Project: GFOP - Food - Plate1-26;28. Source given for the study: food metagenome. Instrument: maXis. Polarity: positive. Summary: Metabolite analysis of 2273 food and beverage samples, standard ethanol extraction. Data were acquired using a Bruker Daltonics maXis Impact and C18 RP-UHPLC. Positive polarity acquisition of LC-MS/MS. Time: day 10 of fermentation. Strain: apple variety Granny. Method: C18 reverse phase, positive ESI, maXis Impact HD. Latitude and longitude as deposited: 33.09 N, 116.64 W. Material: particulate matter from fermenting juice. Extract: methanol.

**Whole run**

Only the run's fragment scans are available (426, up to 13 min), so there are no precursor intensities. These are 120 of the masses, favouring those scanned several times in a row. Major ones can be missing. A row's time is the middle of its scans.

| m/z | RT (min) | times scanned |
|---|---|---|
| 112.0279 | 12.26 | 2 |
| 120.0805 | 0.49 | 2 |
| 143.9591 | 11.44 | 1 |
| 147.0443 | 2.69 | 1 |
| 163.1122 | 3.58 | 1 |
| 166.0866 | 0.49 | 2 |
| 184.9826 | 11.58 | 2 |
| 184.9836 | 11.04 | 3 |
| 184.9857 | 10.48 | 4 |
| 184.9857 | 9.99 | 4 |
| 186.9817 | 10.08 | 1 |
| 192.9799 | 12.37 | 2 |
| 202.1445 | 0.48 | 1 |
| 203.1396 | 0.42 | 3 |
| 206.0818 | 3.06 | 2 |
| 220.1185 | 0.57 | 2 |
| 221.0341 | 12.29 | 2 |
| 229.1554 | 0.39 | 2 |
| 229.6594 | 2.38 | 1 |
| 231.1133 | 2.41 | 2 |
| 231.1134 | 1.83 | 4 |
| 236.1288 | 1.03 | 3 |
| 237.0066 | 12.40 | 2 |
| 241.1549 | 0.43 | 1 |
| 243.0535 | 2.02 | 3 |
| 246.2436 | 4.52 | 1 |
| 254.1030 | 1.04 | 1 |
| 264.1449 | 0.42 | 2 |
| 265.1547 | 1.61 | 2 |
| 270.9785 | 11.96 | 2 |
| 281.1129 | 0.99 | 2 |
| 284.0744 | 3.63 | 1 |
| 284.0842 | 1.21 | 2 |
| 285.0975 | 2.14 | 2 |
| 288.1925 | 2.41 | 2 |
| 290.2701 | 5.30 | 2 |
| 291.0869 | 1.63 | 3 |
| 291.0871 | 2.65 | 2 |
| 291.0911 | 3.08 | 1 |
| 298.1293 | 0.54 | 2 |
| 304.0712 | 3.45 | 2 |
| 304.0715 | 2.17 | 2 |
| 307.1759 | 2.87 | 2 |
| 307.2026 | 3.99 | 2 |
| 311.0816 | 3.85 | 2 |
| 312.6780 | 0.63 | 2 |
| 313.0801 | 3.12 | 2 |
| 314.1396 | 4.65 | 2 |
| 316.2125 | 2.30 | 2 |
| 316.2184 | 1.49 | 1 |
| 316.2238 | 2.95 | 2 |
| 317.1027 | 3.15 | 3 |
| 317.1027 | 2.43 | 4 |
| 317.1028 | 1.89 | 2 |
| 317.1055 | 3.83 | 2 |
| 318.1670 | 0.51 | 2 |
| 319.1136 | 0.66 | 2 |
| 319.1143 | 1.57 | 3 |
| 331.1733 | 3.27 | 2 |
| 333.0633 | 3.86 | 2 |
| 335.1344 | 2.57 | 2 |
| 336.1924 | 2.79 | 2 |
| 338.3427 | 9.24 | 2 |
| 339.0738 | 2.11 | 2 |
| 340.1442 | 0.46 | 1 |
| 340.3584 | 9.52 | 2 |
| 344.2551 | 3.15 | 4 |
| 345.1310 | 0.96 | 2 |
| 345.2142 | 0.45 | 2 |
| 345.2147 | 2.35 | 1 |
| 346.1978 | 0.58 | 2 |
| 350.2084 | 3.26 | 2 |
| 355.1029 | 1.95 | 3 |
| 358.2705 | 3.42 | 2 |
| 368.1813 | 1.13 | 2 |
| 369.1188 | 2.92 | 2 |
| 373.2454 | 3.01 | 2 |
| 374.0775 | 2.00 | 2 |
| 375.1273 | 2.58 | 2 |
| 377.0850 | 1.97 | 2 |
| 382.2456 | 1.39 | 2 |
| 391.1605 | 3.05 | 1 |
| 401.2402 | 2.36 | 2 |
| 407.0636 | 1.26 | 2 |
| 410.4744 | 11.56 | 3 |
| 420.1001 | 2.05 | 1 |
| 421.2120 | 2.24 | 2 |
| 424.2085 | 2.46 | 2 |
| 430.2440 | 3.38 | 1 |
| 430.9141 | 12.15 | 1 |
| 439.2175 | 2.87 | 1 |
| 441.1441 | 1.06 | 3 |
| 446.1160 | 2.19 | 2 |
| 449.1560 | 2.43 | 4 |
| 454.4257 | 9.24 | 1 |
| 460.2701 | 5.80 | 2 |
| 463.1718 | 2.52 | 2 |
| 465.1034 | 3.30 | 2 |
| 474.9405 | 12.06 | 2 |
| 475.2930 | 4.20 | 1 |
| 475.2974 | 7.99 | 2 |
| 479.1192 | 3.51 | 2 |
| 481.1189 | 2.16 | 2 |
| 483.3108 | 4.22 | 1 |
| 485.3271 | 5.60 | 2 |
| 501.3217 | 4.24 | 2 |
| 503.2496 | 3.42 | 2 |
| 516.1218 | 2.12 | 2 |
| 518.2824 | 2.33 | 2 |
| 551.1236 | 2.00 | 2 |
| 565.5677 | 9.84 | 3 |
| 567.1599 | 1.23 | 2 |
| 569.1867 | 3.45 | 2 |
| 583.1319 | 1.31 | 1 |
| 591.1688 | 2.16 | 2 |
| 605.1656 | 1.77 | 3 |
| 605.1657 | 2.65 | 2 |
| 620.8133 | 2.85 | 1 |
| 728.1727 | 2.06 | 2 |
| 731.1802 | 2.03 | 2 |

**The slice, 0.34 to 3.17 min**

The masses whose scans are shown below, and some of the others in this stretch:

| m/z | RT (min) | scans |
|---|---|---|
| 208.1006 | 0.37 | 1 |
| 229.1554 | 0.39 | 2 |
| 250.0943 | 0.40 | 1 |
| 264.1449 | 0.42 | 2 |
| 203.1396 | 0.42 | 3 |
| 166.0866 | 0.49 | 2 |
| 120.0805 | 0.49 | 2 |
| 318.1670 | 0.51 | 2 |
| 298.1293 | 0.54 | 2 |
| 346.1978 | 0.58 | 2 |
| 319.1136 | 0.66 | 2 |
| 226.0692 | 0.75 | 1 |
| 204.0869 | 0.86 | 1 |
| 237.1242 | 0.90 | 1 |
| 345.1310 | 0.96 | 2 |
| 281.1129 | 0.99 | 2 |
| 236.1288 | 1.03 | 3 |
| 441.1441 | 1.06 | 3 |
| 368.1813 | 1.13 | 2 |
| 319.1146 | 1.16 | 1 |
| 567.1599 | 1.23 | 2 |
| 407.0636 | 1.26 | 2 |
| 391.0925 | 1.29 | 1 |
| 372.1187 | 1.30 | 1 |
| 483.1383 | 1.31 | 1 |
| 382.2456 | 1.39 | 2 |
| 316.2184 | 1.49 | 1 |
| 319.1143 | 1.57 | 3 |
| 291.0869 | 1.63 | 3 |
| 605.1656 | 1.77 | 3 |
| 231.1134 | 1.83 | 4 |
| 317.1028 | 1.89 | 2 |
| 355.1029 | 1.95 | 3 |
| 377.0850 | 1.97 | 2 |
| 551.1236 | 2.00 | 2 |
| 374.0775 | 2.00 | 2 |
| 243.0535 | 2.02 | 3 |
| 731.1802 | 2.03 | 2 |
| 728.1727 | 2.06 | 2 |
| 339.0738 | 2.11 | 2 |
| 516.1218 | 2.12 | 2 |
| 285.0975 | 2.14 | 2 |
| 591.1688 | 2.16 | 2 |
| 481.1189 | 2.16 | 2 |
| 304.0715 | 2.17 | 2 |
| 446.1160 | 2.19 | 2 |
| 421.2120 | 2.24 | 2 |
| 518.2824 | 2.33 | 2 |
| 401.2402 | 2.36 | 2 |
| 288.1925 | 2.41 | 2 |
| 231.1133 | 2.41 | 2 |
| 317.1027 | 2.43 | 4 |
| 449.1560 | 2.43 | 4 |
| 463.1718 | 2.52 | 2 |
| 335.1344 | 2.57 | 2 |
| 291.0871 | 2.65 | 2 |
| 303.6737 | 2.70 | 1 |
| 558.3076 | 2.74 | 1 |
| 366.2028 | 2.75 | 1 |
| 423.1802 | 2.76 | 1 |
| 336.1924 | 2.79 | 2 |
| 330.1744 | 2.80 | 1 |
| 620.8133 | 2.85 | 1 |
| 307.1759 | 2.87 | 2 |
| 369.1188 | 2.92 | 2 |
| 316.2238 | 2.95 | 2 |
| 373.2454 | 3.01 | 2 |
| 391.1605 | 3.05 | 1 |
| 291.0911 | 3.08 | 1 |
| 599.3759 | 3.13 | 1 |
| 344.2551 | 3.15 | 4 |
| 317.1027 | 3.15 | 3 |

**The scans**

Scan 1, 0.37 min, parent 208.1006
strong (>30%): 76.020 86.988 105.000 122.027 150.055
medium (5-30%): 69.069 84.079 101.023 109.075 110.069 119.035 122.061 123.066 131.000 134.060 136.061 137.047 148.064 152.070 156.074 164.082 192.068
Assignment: Composition C8H18NO3S+; not identified further. A better scan would help confirm this.

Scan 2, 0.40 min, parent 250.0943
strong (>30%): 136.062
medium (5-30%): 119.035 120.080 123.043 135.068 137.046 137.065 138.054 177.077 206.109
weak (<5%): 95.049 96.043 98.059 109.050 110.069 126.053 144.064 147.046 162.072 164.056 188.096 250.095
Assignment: C10H12N5O3+; most likely C10H11N5O3 as [M+H]+. No structure assigned.
Peak assignments:
  m/z 119.035 C5H3N4+
  m/z 120.080 C8H10N+
  m/z 135.068 C8H9NO+•
  m/z 136.062 C5H6N5+
  m/z 137.046 C5H5N4O+
  m/z 138.054 C7H8NO2+
  m/z 164.056 C6H6N5O+
  m/z 177.077 C8H9N4O+
  m/z 250.095 C10H12N5O3+ (precursor)

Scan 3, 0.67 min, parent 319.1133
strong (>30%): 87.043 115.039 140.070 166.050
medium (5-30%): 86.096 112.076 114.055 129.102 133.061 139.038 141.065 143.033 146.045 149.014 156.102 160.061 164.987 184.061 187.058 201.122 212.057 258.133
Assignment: C12H19N2O8+; most likely C12H18N2O8 as [M+H]+. No structure assigned.
Peak assignments:
  m/z 86.096 C5H12N+
  m/z 87.043 C4H7O2+
  m/z 112.076 C6H10NO+
  m/z 114.055 C5H8NO2+
  m/z 115.039 C5H7O3+
  m/z 129.102 C6H13N2O+
  m/z 133.061 C4H9N2O3+
  m/z 139.038 C7H7O3+
  m/z 140.070 C7H10NO2+
  m/z 141.065 C6H9N2O2+
  m/z 143.033 C6H7O4+
  m/z 146.045 C5H8NO4+
  m/z 156.102 C8H14NO2+
  m/z 166.050 C8H8NO3+
  m/z 184.061 C8H10NO4+

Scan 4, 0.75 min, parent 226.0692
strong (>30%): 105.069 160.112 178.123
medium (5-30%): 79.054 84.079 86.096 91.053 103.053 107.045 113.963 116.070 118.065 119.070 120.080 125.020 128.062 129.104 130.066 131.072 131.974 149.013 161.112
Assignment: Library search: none. No confident formula. Fragments with one fitting formula: 120.080 C8H10N+, 118.065 C8H8N+, 116.070 C5H10NO2+, 86.096 C5H12N+, 79.054 C6H7+.

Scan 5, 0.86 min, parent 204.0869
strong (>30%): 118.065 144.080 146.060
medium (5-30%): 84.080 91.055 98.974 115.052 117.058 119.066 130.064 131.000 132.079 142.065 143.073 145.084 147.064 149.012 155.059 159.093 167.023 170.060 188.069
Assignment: Tentative composition C8H14NO5+. This spectrum alone may not be enough to confirm it. Much of the strong signal is not assigned to this ion.

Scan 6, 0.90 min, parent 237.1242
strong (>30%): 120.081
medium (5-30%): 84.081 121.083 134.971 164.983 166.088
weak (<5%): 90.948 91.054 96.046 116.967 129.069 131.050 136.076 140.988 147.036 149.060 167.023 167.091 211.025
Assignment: C12H17N2O3+; most likely C12H16N2O3 as [M+H]+. No structure assigned. Likely class: Carboxylic acids and derivatives. A better scan would help confirm this.
Peak assignments:
  m/z 84.081 C5H10N+
  m/z 120.081 C8H10N+
Structure candidates for C12H16N2O3 [M+H]+, most likely first:
  Ala-phe, CC(N)C(=O)NC(Cc1ccccc1)C(=O)O 0.28
  beta-Ala-Phe, NCCC(=O)NC(Cc1ccccc1)C(=O)O 0.06
  something else 0.66

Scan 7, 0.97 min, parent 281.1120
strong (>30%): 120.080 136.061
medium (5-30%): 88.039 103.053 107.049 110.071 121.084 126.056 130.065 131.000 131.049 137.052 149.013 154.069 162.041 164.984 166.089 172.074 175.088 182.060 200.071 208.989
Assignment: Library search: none. No confident formula. Fragments with one fitting formula: 162.041 C6H4N5O+, 136.061 C5H6N5+, 130.065 C9H8N+, 110.071 C5H8N3+, 107.049 C7H7O+, 103.053 C8H7+, 88.039 C3H6NO2+.

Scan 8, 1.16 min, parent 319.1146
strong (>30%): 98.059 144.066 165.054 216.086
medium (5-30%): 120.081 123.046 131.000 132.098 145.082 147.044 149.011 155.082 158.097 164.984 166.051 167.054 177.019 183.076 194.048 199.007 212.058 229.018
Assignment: C12H19N2O8+; most likely C12H18N2O8 as [M+H]+. No structure assigned.
Peak assignments:
  m/z 120.081 C8H10N+
  m/z 144.066 C6H10NO3+
  m/z 147.044 C9H7O2+
  m/z 155.082 C7H11N2O2+
  m/z 158.097 C11H12N+
  m/z 165.054 C9H9O3+
  m/z 183.076 C8H11N2O3+
  m/z 216.086 C9H14NO5+

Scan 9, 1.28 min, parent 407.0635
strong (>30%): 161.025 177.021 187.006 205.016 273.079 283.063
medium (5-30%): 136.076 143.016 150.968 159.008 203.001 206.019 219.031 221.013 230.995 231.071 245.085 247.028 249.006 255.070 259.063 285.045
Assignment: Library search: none. No confident formula. Fragments with one fitting formula: 136.076 C8H10NO+.

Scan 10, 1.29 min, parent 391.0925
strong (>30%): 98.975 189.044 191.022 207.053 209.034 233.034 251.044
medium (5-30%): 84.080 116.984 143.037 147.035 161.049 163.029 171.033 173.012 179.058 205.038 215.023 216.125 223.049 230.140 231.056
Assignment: Probably not a sample metabolite as such: calcium adduct ion, CaC15H22NO7Na+.

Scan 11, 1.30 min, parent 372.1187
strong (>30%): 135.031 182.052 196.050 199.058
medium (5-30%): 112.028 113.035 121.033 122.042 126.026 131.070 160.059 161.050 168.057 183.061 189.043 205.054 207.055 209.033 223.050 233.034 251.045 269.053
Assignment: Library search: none. Candidate ion formulas, none certain: C16H20F2N3O3S+, score 0.27. Fragments with one fitting formula: 131.070 C6H11O3+.

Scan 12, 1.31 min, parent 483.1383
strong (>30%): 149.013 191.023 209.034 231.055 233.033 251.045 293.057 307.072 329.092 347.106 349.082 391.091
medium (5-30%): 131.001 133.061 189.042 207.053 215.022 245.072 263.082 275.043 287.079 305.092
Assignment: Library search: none. No confident formula.

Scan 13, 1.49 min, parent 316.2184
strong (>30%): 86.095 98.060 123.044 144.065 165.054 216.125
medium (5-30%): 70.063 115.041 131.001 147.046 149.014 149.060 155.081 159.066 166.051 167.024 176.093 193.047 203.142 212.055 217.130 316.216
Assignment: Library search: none. No confident formula. Fragments with one fitting formula: 98.060 C5H8NO+.

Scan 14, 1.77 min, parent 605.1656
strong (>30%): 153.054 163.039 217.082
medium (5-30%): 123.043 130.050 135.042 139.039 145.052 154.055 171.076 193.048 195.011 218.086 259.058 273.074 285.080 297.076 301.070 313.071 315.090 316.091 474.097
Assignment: C32H29O12+; most likely C32H28O12 as [M+H]+. No structure assigned. A better scan would help confirm this.
Peak assignments:
  m/z 139.039 C7H7O3+
  m/z 153.054 C8H9O3+
  m/z 163.039 C9H7O3+
  m/z 193.048 C10H9O4+
  m/z 297.076 C17H13O5+
  m/z 301.070 C16H13O6+
  m/z 313.071 C17H13O6+

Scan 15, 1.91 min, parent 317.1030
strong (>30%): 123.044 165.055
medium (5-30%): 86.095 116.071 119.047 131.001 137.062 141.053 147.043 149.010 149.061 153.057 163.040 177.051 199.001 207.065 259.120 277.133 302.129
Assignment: C17H17O6+; most likely C17H16O6 as [M+H]+. No structure assigned. A better scan would help confirm this.
Peak assignments:
  m/z 123.044 C7H7O2+
  m/z 147.043 C9H7O2+
  m/z 165.055 C9H9O3+
  m/z 207.065 C11H11O4+

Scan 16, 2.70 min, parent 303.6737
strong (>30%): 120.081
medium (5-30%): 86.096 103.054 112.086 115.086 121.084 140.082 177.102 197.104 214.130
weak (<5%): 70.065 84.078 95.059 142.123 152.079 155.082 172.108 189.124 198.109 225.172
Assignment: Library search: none. No confident formula. Fragments with one fitting formula: 103.054 C8H7+.

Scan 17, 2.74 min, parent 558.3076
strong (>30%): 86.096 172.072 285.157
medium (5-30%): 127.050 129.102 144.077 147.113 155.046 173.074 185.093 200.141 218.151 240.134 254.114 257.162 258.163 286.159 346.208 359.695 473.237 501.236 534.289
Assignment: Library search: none. No confident formula. Fragments with one fitting formula: 147.113 C6H15N2O2+, 129.102 C6H13N2O+, 127.050 C5H7N2O2+.

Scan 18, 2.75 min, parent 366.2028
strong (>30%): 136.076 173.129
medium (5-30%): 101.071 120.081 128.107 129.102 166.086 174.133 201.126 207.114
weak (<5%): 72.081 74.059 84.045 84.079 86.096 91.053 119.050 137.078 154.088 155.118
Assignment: C18H28N3O5+; most likely C18H27N3O5 as [M+H]+. No structure assigned.
Peak assignments:
  m/z 72.081 C4H10N+
  m/z 101.071 C4H9N2O+
  m/z 120.081 C8H10N+
  m/z 128.107 C7H14NO+
  m/z 129.102 C6H13N2O+
  m/z 136.076 C8H10NO+
  m/z 166.086 C9H12NO2+
  m/z 173.129 C8H17N2O2+
Structure candidates for C18H27N3O5 [M+H]+, most likely first:
  Ala-Tyr-Leu, CC(C)CC(NC(=O)C(Cc1ccc(O)cc1)NC(=O)C(C)N)C(=O)O 0.05
  Ala-Tyr-Ile, CCC(C)C(NC(=O)C(Cc1ccc(O)cc1)NC(=O)C(C)N)C(=O)O 0.04
  Tyr-Ala-Leu, CC(C)CC(NC(=O)C(C)NC(=O)C(N)Cc1ccc(O)cc1)C(=O)O 0.04
  something else 0.87

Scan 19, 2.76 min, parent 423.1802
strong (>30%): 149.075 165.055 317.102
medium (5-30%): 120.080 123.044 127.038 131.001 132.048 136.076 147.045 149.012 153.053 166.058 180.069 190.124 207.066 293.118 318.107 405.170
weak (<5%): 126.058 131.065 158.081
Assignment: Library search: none. No confident formula. Fragments with one fitting formula: 123.044 C7H7O2+, 120.080 C8H10N+.

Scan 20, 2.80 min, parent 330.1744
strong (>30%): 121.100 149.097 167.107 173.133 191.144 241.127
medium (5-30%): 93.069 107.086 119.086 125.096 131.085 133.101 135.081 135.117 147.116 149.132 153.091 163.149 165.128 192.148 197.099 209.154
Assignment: Composition C16H28NO4S+; not identified further.
Peak assignments:
  m/z 93.069 C7H9+
  m/z 107.086 C8H11+
  m/z 119.086 C9H11+
  m/z 121.100 C9H13+
  m/z 125.096 C8H13O+
  m/z 131.085 C10H11+
  m/z 133.101 C10H13+
  m/z 135.081 C9H11O+
  m/z 135.117 C10H15+
  m/z 147.116 C11H15+
  m/z 149.097 C10H13O+
  m/z 149.132 C11H17+
  m/z 153.091 C9H13O2+
  m/z 165.128 C11H17O+
  m/z 167.107 C10H15O2+
  m/z 173.133 C13H17+
  m/z 197.099 C11H17OS+

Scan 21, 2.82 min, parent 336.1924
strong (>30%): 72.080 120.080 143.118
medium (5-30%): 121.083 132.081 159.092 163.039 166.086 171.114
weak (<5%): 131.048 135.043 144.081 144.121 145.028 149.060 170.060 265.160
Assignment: [M+H]+ of C17H25N3O4; a weak lead is Ala-Val-Phe, CC(N)C(=O)NC(C(=O)NC(Cc1ccccc1)C(=O)O)C(C)C or something close to it.
Peak assignments:
  m/z 72.080 C4H10N+
  m/z 120.080 C8H10N+
  m/z 132.081 C9H10N+
  m/z 143.118 C7H15N2O+
  m/z 159.092 C10H11N2+
  m/z 163.039 C9H7O3+
  m/z 166.086 C9H12NO2+
  m/z 170.060 C11H8NO+
Structure candidates for C17H25N3O4 [M+H]+, most likely first:
  Ala-Val-Phe, CC(N)C(=O)NC(C(=O)NC(Cc1ccccc1)C(=O)O)C(C)C 0.25
  Val-Ala-Phe, CC(NC(=O)C(N)C(C)C)C(=O)NC(Cc1ccccc1)C(=O)O 0.07
  something else 0.68

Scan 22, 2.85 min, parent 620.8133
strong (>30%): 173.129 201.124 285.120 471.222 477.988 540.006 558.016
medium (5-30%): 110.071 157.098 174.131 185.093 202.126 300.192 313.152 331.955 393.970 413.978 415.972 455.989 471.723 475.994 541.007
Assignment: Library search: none. No confident formula. Fragments with one fitting formula: 157.098 C7H13N2O2+, 110.071 C5H8N3+.

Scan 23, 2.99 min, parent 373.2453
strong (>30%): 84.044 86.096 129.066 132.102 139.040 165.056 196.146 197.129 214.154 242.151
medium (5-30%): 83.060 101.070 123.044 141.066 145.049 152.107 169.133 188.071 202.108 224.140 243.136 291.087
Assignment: C17H33N4O5+; most likely C17H32N4O5 as [M+H]+. No structure assigned.
Peak assignments:
  m/z 83.060 C4H7N2+
  m/z 84.044 C4H6NO+
  m/z 86.096 C5H12N+
  m/z 101.070 C4H9N2O+
  m/z 123.044 C7H7O2+
  m/z 129.066 C5H9N2O2+
  m/z 132.102 C6H14NO2+
  m/z 141.066 C6H9N2O2+
  m/z 145.049 C6H9O4+
  m/z 152.107 C9H14NO+
  m/z 169.133 C9H17N2O+
  m/z 188.071 C11H10NO2+
  m/z 202.108 C9H16NO4+
  m/z 214.154 C10H20N3O2+
  m/z 224.140 C11H18N3O2+
  m/z 243.136 C14H17N3O+•
Structure candidates for C17H32N4O5 [M+H]+, most likely first:
  Gln-Ile-Leu, CCC(C)C(NC(=O)C(N)CCC(N)=O)C(=O)NC(CC(C)C)C(=O)O 0.13
  Gln-Leu-Leu, CC(C)CC(NC(=O)C(CC(C)C)NC(=O)C(N)CCC(N)=O)C(=O)O 0.12
  Gln-Leu-Ile, CCC(C)C(NC(=O)C(CC(C)C)NC(=O)C(N)CCC(N)=O)C(=O)O 0.08
  Gln-Ile-Ile, CCC(C)C(NC(=O)C(NC(=O)C(N)CCC(N)=O)C(C)CC)C(=O)O 0.06
  something else 0.61

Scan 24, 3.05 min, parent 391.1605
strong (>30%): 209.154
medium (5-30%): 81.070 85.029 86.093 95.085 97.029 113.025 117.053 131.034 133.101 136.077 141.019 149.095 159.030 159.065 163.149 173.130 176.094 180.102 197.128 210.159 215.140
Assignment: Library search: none. No confident formula. Fragments with one fitting formula: 133.101 C10H13+, 131.034 C5H7O4+, 97.029 C5H5O2+, 95.085 C7H11+, 85.029 C4H5O2+, 81.070 C6H9+.

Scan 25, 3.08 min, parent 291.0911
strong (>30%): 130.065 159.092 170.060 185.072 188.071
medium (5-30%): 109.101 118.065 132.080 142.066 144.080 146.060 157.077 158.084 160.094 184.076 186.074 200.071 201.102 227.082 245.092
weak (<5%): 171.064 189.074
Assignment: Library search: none. No confident formula. Fragments with one fitting formula: 159.092 C10H11N2+, 144.080 C10H10N+, 132.080 C9H10N+, 130.065 C9H8N+, 118.065 C8H8N+.

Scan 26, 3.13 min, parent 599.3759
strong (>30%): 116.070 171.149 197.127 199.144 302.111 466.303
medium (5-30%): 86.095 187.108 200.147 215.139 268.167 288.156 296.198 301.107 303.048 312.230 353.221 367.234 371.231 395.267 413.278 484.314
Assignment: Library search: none. No confident formula. Fragments with one fitting formula: 171.149 C9H19N2O+, 116.070 C5H10NO2+.

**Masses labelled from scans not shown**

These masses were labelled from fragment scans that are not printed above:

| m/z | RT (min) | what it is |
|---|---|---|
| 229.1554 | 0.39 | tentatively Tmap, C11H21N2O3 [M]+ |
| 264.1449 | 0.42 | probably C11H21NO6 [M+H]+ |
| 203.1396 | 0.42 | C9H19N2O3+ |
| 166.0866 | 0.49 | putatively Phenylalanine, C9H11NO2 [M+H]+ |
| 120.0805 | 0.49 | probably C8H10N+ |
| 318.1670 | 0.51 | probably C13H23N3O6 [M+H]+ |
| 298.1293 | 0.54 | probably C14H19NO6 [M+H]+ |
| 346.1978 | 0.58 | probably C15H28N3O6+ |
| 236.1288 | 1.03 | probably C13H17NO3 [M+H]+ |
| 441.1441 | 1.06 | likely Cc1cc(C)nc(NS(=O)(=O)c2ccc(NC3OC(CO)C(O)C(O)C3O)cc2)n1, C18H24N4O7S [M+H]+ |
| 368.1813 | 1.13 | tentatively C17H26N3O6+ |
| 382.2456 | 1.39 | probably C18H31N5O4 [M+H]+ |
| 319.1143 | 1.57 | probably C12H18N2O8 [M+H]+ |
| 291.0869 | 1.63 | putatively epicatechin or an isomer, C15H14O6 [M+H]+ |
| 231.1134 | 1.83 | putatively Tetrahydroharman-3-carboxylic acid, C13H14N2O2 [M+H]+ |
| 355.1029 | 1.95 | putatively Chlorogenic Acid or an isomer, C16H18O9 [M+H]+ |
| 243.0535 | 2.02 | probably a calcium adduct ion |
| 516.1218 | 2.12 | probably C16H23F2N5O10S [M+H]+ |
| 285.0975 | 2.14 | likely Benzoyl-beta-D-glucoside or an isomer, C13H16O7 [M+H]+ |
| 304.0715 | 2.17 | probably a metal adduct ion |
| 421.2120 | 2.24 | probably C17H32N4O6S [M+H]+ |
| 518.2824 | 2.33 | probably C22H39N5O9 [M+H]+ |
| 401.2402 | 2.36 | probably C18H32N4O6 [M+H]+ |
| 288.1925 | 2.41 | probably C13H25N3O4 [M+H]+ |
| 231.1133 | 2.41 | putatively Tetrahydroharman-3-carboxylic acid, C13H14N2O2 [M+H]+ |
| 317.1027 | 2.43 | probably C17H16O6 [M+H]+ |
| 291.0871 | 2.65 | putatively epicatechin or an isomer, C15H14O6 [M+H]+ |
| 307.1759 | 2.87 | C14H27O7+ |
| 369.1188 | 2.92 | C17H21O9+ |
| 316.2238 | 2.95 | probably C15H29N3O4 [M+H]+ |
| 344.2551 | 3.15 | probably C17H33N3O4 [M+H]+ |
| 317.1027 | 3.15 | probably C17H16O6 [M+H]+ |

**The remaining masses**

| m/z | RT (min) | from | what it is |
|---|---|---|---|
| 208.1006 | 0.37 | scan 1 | probably C8H18NO3S+ |
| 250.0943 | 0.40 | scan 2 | probably C10H11N5O3 [M+H]+ |
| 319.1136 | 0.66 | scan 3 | probably C12H18N2O8 [M+H]+ |
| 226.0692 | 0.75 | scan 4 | unknown |
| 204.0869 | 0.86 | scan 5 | tentatively C8H14NO5+ (the spectrum may be mixed) |
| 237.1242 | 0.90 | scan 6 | probably C12H16N2O3 [M+H]+ |
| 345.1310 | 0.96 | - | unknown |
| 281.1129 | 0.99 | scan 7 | unknown |
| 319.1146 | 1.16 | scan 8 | probably C12H18N2O8 [M+H]+ |
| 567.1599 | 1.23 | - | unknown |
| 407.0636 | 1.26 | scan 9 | unknown |
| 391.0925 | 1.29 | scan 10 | probably a calcium adduct ion |
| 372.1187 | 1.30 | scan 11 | unknown |
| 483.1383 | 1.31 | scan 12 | unknown |
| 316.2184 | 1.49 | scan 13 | unknown |
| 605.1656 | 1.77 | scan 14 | probably C32H28O12 [M+H]+ |
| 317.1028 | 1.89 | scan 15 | probably C17H16O6 [M+H]+ |
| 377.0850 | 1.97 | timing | probably [M+Na]+ of the molecule that gives 355.1029 (putatively Chlorogenic Acid or an isomer) |
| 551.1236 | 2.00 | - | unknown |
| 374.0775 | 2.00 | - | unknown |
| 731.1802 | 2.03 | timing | probably [2M+Na]+ of the molecule that gives 355.1029 (putatively Chlorogenic Acid or an isomer) |
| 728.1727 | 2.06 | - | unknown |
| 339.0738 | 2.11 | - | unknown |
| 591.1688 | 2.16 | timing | probably [2M+Na]+ of the molecule that gives 285.0975 (likely Benzoyl-beta-D-glucoside or an isomer) |
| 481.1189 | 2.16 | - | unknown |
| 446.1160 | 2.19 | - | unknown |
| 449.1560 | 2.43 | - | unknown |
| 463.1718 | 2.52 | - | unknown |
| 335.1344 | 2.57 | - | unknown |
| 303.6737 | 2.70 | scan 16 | unknown |
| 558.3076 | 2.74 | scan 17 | unknown |
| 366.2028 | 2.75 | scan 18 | probably C18H27N3O5 [M+H]+ |
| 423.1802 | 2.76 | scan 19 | unknown |
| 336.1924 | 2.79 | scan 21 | tentatively Ala-Val-Phe or an isomer, C17H25N3O4 [M+H]+ |
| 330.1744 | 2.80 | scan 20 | C16H28NO4S+ |
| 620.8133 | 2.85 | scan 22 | unknown |
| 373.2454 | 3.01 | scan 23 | probably C17H32N4O5 [M+H]+ |
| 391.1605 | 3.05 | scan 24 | unknown |
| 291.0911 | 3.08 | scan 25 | unknown |
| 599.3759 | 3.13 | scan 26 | unknown |

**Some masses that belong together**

- At 1.95 min, 3 masses probably come from one molecule, putatively Chlorogenic Acid or an isomer (C16H18O9): 355.1029 [M+H]+, 377.0850 [M+Na]+ and 731.1802 [2M+Na]+.
- At 2.14 min, 2 masses probably come from one molecule, likely Benzoyl-beta-D-glucoside or an isomer (C13H16O7): 285.0975 [M+H]+ and 591.1688 [2M+Na]+.